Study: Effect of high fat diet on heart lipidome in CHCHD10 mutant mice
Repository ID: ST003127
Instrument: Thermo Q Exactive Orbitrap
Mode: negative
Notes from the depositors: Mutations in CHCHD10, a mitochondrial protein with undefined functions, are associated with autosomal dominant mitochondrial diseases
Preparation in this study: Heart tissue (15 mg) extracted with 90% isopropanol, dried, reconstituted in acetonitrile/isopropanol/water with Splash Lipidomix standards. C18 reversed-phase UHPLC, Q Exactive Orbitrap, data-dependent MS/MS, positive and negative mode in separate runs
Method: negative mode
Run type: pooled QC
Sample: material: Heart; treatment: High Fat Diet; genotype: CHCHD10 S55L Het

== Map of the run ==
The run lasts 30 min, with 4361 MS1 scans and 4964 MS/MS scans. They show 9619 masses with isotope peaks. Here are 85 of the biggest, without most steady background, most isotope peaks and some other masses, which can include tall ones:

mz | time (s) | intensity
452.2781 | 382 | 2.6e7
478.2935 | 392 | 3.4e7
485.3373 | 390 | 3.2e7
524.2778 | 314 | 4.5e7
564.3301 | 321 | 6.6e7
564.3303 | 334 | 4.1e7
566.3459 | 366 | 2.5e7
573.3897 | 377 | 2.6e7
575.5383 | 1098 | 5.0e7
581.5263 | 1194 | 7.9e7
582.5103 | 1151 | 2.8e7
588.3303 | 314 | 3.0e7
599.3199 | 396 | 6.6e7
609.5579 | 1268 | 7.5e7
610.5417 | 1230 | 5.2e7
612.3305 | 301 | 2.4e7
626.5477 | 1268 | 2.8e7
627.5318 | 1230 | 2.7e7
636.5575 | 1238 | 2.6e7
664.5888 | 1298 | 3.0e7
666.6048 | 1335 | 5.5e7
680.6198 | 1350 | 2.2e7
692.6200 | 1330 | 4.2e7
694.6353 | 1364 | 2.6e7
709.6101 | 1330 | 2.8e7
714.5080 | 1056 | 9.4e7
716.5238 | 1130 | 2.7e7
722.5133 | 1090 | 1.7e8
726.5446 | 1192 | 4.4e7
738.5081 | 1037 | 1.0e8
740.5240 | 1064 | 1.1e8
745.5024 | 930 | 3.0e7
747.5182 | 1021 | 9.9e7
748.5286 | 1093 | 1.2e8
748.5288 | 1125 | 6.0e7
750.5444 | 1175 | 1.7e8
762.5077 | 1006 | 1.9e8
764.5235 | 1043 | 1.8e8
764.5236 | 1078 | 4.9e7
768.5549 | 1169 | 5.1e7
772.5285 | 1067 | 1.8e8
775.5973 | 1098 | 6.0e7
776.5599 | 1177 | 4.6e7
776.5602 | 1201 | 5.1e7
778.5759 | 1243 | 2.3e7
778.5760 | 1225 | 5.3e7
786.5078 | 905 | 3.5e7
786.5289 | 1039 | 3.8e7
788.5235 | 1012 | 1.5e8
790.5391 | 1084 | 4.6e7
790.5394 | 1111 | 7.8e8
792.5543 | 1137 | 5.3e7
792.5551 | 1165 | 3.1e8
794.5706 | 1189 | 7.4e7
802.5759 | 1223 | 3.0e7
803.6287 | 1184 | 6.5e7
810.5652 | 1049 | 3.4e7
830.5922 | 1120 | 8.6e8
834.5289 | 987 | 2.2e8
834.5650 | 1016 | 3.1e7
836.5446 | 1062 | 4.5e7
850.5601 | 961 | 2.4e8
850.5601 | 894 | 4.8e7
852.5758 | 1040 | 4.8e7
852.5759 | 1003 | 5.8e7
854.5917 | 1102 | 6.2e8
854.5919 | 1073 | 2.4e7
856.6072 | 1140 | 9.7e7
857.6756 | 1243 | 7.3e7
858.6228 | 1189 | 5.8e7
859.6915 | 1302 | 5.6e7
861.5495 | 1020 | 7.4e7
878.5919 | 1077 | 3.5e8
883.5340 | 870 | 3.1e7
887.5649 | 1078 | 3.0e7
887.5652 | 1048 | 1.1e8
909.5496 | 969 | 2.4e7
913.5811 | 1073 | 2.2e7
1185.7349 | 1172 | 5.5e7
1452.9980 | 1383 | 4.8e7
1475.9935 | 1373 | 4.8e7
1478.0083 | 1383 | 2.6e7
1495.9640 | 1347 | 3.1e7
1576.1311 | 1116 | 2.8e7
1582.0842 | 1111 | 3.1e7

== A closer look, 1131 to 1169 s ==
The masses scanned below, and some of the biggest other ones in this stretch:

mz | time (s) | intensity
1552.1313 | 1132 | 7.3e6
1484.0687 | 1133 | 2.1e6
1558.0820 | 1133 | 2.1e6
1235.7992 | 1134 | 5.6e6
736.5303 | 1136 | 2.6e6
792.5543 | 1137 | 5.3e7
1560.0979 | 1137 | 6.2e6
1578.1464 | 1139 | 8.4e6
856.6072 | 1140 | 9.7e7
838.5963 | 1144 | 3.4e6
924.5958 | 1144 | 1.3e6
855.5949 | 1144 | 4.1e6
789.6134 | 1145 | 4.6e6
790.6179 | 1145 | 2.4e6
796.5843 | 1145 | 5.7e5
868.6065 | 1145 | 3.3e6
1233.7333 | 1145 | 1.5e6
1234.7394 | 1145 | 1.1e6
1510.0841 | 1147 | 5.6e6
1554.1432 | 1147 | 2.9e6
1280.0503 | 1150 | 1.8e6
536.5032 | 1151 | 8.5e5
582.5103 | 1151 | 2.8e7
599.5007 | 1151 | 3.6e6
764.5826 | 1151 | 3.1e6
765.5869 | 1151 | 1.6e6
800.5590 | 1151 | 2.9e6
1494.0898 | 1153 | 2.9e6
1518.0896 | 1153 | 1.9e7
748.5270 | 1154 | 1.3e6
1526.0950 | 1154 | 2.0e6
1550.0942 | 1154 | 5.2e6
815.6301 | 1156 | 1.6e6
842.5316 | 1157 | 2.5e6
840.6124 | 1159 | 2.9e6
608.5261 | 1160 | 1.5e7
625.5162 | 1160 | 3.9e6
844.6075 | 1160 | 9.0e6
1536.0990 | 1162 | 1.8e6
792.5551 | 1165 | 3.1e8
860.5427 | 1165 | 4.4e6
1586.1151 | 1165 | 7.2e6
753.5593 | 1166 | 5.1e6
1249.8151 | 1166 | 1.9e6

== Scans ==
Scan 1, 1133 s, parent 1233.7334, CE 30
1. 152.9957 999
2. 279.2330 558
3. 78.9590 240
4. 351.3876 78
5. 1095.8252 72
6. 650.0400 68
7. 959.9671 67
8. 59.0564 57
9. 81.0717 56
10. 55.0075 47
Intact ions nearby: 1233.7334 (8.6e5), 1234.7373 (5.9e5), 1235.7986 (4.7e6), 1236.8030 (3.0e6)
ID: Likely formula C67H112O16P2 ([M-H]-, ion C67H111O16P2-). Estimated probability 0.77. Class: Glycerophospholipids. This scan alone may not settle the call.
Structure candidates for C67H112O16P2 [M-H]-, most likely first:
  CCC=CCC=CCC=CCC=CCC=CCC=CCCC(=O)OCC(O)COP(=O)(O)OCC(O)COP(=O)(O)OCC(COC(=O)CCCCCCCC=CCC=CCCCCC)OC(=O)CCCCCCCC=CCC=CCCCCC (0.13)
  other (0.87)

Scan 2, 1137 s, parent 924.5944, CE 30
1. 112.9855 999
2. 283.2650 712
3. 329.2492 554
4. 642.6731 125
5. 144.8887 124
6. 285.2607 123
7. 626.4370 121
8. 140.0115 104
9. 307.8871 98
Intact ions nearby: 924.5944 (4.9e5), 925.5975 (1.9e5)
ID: Best ion formula, uncertain: C50H87NO12P-. This ion alone may not settle the call.

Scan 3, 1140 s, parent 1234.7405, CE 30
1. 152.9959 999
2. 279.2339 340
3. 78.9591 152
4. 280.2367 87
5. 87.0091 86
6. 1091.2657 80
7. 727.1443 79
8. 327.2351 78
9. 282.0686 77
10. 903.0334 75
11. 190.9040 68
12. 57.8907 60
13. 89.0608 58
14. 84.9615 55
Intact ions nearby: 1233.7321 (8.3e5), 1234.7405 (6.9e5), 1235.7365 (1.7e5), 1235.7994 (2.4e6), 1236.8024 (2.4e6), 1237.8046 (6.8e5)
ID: Likely formula C67H112O16P2 ([M-H]-, ion C67H111O16P2-). Estimated probability 0.77. Class: Glycerophospholipids. The selected precursor is its M+1 isotope peak.

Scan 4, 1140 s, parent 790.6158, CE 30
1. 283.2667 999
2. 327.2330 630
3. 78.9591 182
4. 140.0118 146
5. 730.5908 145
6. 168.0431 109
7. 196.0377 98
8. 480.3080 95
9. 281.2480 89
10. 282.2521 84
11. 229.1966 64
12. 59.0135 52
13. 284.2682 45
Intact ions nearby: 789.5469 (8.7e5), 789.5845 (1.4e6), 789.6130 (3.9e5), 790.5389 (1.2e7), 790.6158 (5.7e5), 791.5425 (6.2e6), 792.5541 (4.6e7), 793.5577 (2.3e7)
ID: Best ion formula, uncertain: C43H86N2O8P-. The selected precursor is its M+1 isotope peak. The spectrum may be mixed.

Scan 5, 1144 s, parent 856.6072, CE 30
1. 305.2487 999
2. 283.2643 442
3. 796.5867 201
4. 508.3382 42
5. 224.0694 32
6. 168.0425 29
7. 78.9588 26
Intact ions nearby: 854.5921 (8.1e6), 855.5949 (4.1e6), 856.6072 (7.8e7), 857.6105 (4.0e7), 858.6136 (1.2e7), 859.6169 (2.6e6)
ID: Assigned ions: 796.5867 C45H83NO8P-, 305.2487 C20H33O2-, 283.2643 C18H35O2-. phosphatidylcholine; PC 18:0_20:3; C46H86NO8P; [M+HCOO]-.

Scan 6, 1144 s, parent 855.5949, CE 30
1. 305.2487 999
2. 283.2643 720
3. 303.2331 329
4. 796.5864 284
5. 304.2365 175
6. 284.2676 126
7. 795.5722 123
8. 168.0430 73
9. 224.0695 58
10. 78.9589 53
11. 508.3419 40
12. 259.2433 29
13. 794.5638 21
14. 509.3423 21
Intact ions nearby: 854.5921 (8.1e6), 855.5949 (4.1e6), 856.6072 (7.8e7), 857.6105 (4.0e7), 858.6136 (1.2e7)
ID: Mass differences fit C2H4O2 to 795.5722. Lipid PC 38:4 (C46H84NO8P, [M+HCOO]-); chains and positions are not fixed. The selected precursor is its M+1 isotope peak. Estimated probability 0.91.

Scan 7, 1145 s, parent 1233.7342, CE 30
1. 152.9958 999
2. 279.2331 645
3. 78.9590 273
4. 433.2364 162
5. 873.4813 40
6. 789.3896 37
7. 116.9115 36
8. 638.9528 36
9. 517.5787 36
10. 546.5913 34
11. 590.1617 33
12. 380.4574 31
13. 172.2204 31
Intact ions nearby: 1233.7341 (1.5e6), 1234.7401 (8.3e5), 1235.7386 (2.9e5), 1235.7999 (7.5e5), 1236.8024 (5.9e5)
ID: Likely formula C67H112O16P2 ([M-H]-, ion C67H111O16P2-). Estimated probability 0.77. Class: Glycerophospholipids. This scan alone may not settle the call.
Structure candidates for C67H112O16P2 [M-H]-, most likely first:
  CCC=CCC=CCC=CCC=CCC=CCC=CCCC(=O)OCC(O)COP(=O)(O)OCC(O)COP(=O)(O)OCC(COC(=O)CCCCCCCC=CCC=CCCCCC)OC(=O)CCCCCCCC=CCC=CCCCCC (0.13)
  other (0.87)

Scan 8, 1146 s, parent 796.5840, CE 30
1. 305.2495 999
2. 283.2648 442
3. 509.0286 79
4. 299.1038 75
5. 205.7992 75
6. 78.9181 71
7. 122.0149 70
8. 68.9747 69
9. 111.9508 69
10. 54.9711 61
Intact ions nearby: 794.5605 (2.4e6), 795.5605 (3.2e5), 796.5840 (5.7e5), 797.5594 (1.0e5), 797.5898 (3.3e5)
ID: Likely formula C45H84NO8P ([M-H]-, ion C45H83NO8P-). Estimated probability 0.92. Class: Glycerophospholipids. This scan alone may not settle the call.
Structure candidates for C45H84NO8P [M-H]-, most likely first:
  CCCCCCCCC=CCC=CCC=CCCCC(=O)OC(COC(=O)CCCCCCCCCCCCCCCCC)COP(=O)(O)OCCN(C)C (0.19)
  CCCCCCCCC=CCC=CCC=CCCCC(=O)OCC(COP(=O)(O)OCCN(C)C)OC(=O)CCCCCCCCCCCCCCCCC (0.05)
  other (0.76)

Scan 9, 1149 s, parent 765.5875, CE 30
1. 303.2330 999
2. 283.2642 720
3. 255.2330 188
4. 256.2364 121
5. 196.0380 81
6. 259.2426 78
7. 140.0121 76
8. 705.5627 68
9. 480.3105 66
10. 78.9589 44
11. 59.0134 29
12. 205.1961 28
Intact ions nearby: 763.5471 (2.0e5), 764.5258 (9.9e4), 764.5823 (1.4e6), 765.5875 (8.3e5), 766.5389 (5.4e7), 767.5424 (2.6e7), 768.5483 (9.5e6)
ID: Best ion formula, uncertain: C41H83NO9P-. The selected precursor is its M+1 isotope peak. Estimated probability 0.53.

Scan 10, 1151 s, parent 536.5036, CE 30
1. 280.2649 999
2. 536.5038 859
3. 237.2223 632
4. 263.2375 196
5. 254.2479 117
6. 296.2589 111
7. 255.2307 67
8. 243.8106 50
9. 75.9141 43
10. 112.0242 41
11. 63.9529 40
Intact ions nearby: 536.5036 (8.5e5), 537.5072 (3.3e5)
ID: Cer 34:1;O2, C34H67NO3, [M-H]- (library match). Belongs to ceramide.

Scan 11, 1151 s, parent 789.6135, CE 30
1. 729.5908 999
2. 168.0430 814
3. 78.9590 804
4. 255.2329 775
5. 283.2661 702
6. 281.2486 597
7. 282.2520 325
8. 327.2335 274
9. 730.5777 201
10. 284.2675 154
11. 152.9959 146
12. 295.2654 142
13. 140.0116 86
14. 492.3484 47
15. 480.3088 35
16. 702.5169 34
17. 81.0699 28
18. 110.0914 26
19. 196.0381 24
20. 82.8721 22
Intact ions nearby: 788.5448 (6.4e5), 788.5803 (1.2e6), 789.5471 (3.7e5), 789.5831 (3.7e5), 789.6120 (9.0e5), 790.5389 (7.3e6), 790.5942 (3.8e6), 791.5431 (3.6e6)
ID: Fragment formulas: 729.5908 C41H82N2O6P-, 255.2329 C16H31O2-, 168.0430 C4H11NO4P-, 78.9590 O3P-. Lipid: SM 37:1;O2 (C42H85N2O6P, [M+HCOO]-).

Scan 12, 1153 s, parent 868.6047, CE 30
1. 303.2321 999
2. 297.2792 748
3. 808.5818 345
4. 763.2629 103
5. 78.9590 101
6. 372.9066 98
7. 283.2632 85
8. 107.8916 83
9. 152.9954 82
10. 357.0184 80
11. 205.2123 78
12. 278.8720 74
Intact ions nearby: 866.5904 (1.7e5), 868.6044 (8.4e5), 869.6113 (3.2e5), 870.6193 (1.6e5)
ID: Fragments: 303.2321 C20H31O2-, 297.2792 C19H37O2-. Fragments are those of a phosphatidylcholine. Mass fits PC 19:0_20:4, C47H86NO8P, as [M+HCOO]-.

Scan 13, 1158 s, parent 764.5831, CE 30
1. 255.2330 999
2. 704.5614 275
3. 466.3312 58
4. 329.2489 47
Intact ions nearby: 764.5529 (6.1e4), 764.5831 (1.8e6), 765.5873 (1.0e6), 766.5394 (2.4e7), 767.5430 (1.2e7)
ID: Mass differences fit C2H4O2 to 704.5614. Assigned ions: 704.5614 C39H79NO7P-, 255.2330 C16H31O2-. Likely formula C40H82NO7P ([M+HCOO]-, ion C41H83NO9P-). Estimated probability 0.98. Class: Glycerophospholipids.

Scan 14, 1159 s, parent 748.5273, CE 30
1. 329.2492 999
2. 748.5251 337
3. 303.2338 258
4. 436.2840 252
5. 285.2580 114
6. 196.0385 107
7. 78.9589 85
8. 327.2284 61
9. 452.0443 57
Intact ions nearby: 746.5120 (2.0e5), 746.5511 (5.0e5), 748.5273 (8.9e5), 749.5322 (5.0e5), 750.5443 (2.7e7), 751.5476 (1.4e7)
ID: Fragment formulas: 436.2840 C21H43NO6P-, 329.2492 C22H33O2-, 303.2338 C20H31O2-, 285.2580 C21H33-. Likely formula C43H76NO7P ([M-H]-, ion C43H75NO7P-). Estimated probability 0.98. Class: Glycerophospholipids.

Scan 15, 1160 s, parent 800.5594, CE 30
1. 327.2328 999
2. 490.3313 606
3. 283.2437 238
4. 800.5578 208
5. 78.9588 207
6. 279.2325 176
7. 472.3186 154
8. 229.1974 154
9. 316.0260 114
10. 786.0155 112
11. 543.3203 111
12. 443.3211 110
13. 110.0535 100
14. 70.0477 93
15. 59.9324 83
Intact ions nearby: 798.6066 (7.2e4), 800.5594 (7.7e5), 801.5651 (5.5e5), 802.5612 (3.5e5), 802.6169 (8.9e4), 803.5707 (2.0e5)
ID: Peaks explained: 327.2328 C22H31O2-, 283.2437 C21H31-, 279.2325 C18H31O2-, 78.9588 O3P-. The ion is C47H79NO7P-. Estimated probability 0.98. Class: Glycerophospholipids.

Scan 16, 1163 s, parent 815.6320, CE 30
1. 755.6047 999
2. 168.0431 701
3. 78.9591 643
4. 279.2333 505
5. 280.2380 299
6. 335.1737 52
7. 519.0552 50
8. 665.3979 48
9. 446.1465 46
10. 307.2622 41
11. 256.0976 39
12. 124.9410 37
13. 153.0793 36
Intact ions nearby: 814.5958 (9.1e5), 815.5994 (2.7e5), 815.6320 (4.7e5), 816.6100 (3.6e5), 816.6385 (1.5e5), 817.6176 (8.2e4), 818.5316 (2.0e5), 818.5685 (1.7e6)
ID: Lipid SM 39:2;O2 (C44H87N2O6P, [M+HCOO]-); chains and positions are not fixed. Estimated probability 0.95.

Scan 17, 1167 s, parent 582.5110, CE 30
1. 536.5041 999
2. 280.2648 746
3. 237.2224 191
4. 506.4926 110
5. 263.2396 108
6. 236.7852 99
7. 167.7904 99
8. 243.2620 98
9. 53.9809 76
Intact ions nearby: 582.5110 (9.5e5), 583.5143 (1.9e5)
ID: This mass peaks at the same time as that of scan 10, and together they fit one molecule, C34H67NO3, as [M-H]- there and [M+HCOO]- here. That would make the ion C35H68NO5-.

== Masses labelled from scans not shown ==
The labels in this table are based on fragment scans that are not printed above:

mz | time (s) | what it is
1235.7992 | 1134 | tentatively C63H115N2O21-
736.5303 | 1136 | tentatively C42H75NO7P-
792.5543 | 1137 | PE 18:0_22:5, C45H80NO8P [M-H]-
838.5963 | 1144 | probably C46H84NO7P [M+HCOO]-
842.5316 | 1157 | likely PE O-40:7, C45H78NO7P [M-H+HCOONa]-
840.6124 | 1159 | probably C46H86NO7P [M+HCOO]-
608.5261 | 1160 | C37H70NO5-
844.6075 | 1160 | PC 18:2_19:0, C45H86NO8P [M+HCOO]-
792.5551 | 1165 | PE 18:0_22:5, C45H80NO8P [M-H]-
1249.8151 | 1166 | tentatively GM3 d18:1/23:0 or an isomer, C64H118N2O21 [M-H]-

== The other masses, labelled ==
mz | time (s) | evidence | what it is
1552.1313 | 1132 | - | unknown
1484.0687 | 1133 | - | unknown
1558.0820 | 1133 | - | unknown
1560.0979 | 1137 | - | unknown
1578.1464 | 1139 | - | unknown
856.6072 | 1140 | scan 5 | PC 18:0_20:3, C46H86NO8P [M+HCOO]-
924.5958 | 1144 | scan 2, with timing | tentatively C50H87NO12P-, though it may just be [M+HCOO+HCOONa]- of the molecule that gives 856.6072 (PC 18:0_20:3)
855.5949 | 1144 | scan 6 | perhaps an isotope peak of C47H85NO10P-
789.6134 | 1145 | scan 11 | SM 37:1;O2, C42H85N2O6P [M+HCOO]-
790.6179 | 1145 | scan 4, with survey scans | probably an isotope peak of 789.6134
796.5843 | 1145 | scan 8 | probably C45H84NO8P [M-H]-
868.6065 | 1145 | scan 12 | PC 19:0_20:4, C47H86NO8P [M+HCOO]-
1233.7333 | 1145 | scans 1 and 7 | probably C67H112O16P2 [M-H]-
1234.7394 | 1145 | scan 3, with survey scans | probably an isotope peak of 1233.7333
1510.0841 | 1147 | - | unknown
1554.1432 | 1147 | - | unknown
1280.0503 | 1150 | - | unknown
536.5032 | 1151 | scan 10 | putatively Cer 34:1;O2, C34H67NO3 [M-H]-
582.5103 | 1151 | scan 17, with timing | probably [M+HCOO]- of the molecule that gives 536.5032 (putatively Cer 34:1;O2)
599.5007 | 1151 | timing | probably [M+NO3]- of the molecule that gives 536.5032 (putatively Cer 34:1;O2)
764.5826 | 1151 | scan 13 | probably C40H82NO7P [M+HCOO]-
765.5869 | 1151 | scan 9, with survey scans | probably an isotope peak of 764.5826
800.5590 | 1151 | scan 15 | C47H79NO7P-
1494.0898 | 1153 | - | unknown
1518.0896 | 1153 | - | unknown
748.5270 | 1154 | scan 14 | probably C43H76NO7P [M-H]-
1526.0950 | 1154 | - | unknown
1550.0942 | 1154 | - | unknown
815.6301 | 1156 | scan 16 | SM 39:2;O2, C44H87N2O6P [M+HCOO]-
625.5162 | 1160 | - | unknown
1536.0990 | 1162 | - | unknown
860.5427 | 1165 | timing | probably [M-H+HCOONa]- of the molecule that gives 792.5551 (PE 18:0_22:5)
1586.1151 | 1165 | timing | probably [2M-H]- of the molecule that gives 792.5551 (PE 18:0_22:5)
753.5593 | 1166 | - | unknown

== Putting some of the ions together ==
- At 1151 s, 3 masses probably come from one molecule, putatively Cer 34:1;O2 (C34H67NO3): 536.5032 [M-H]-, 582.5103 [M+HCOO]- and 599.5007 [M+NO3]-.
- At 1165 s, 3 masses probably come from one molecule, PE 18:0_22:5 (C45H80NO8P): 792.5551 [M-H]-, 860.5427 [M-H+HCOONa]- and 1586.1151 [2M-H]-.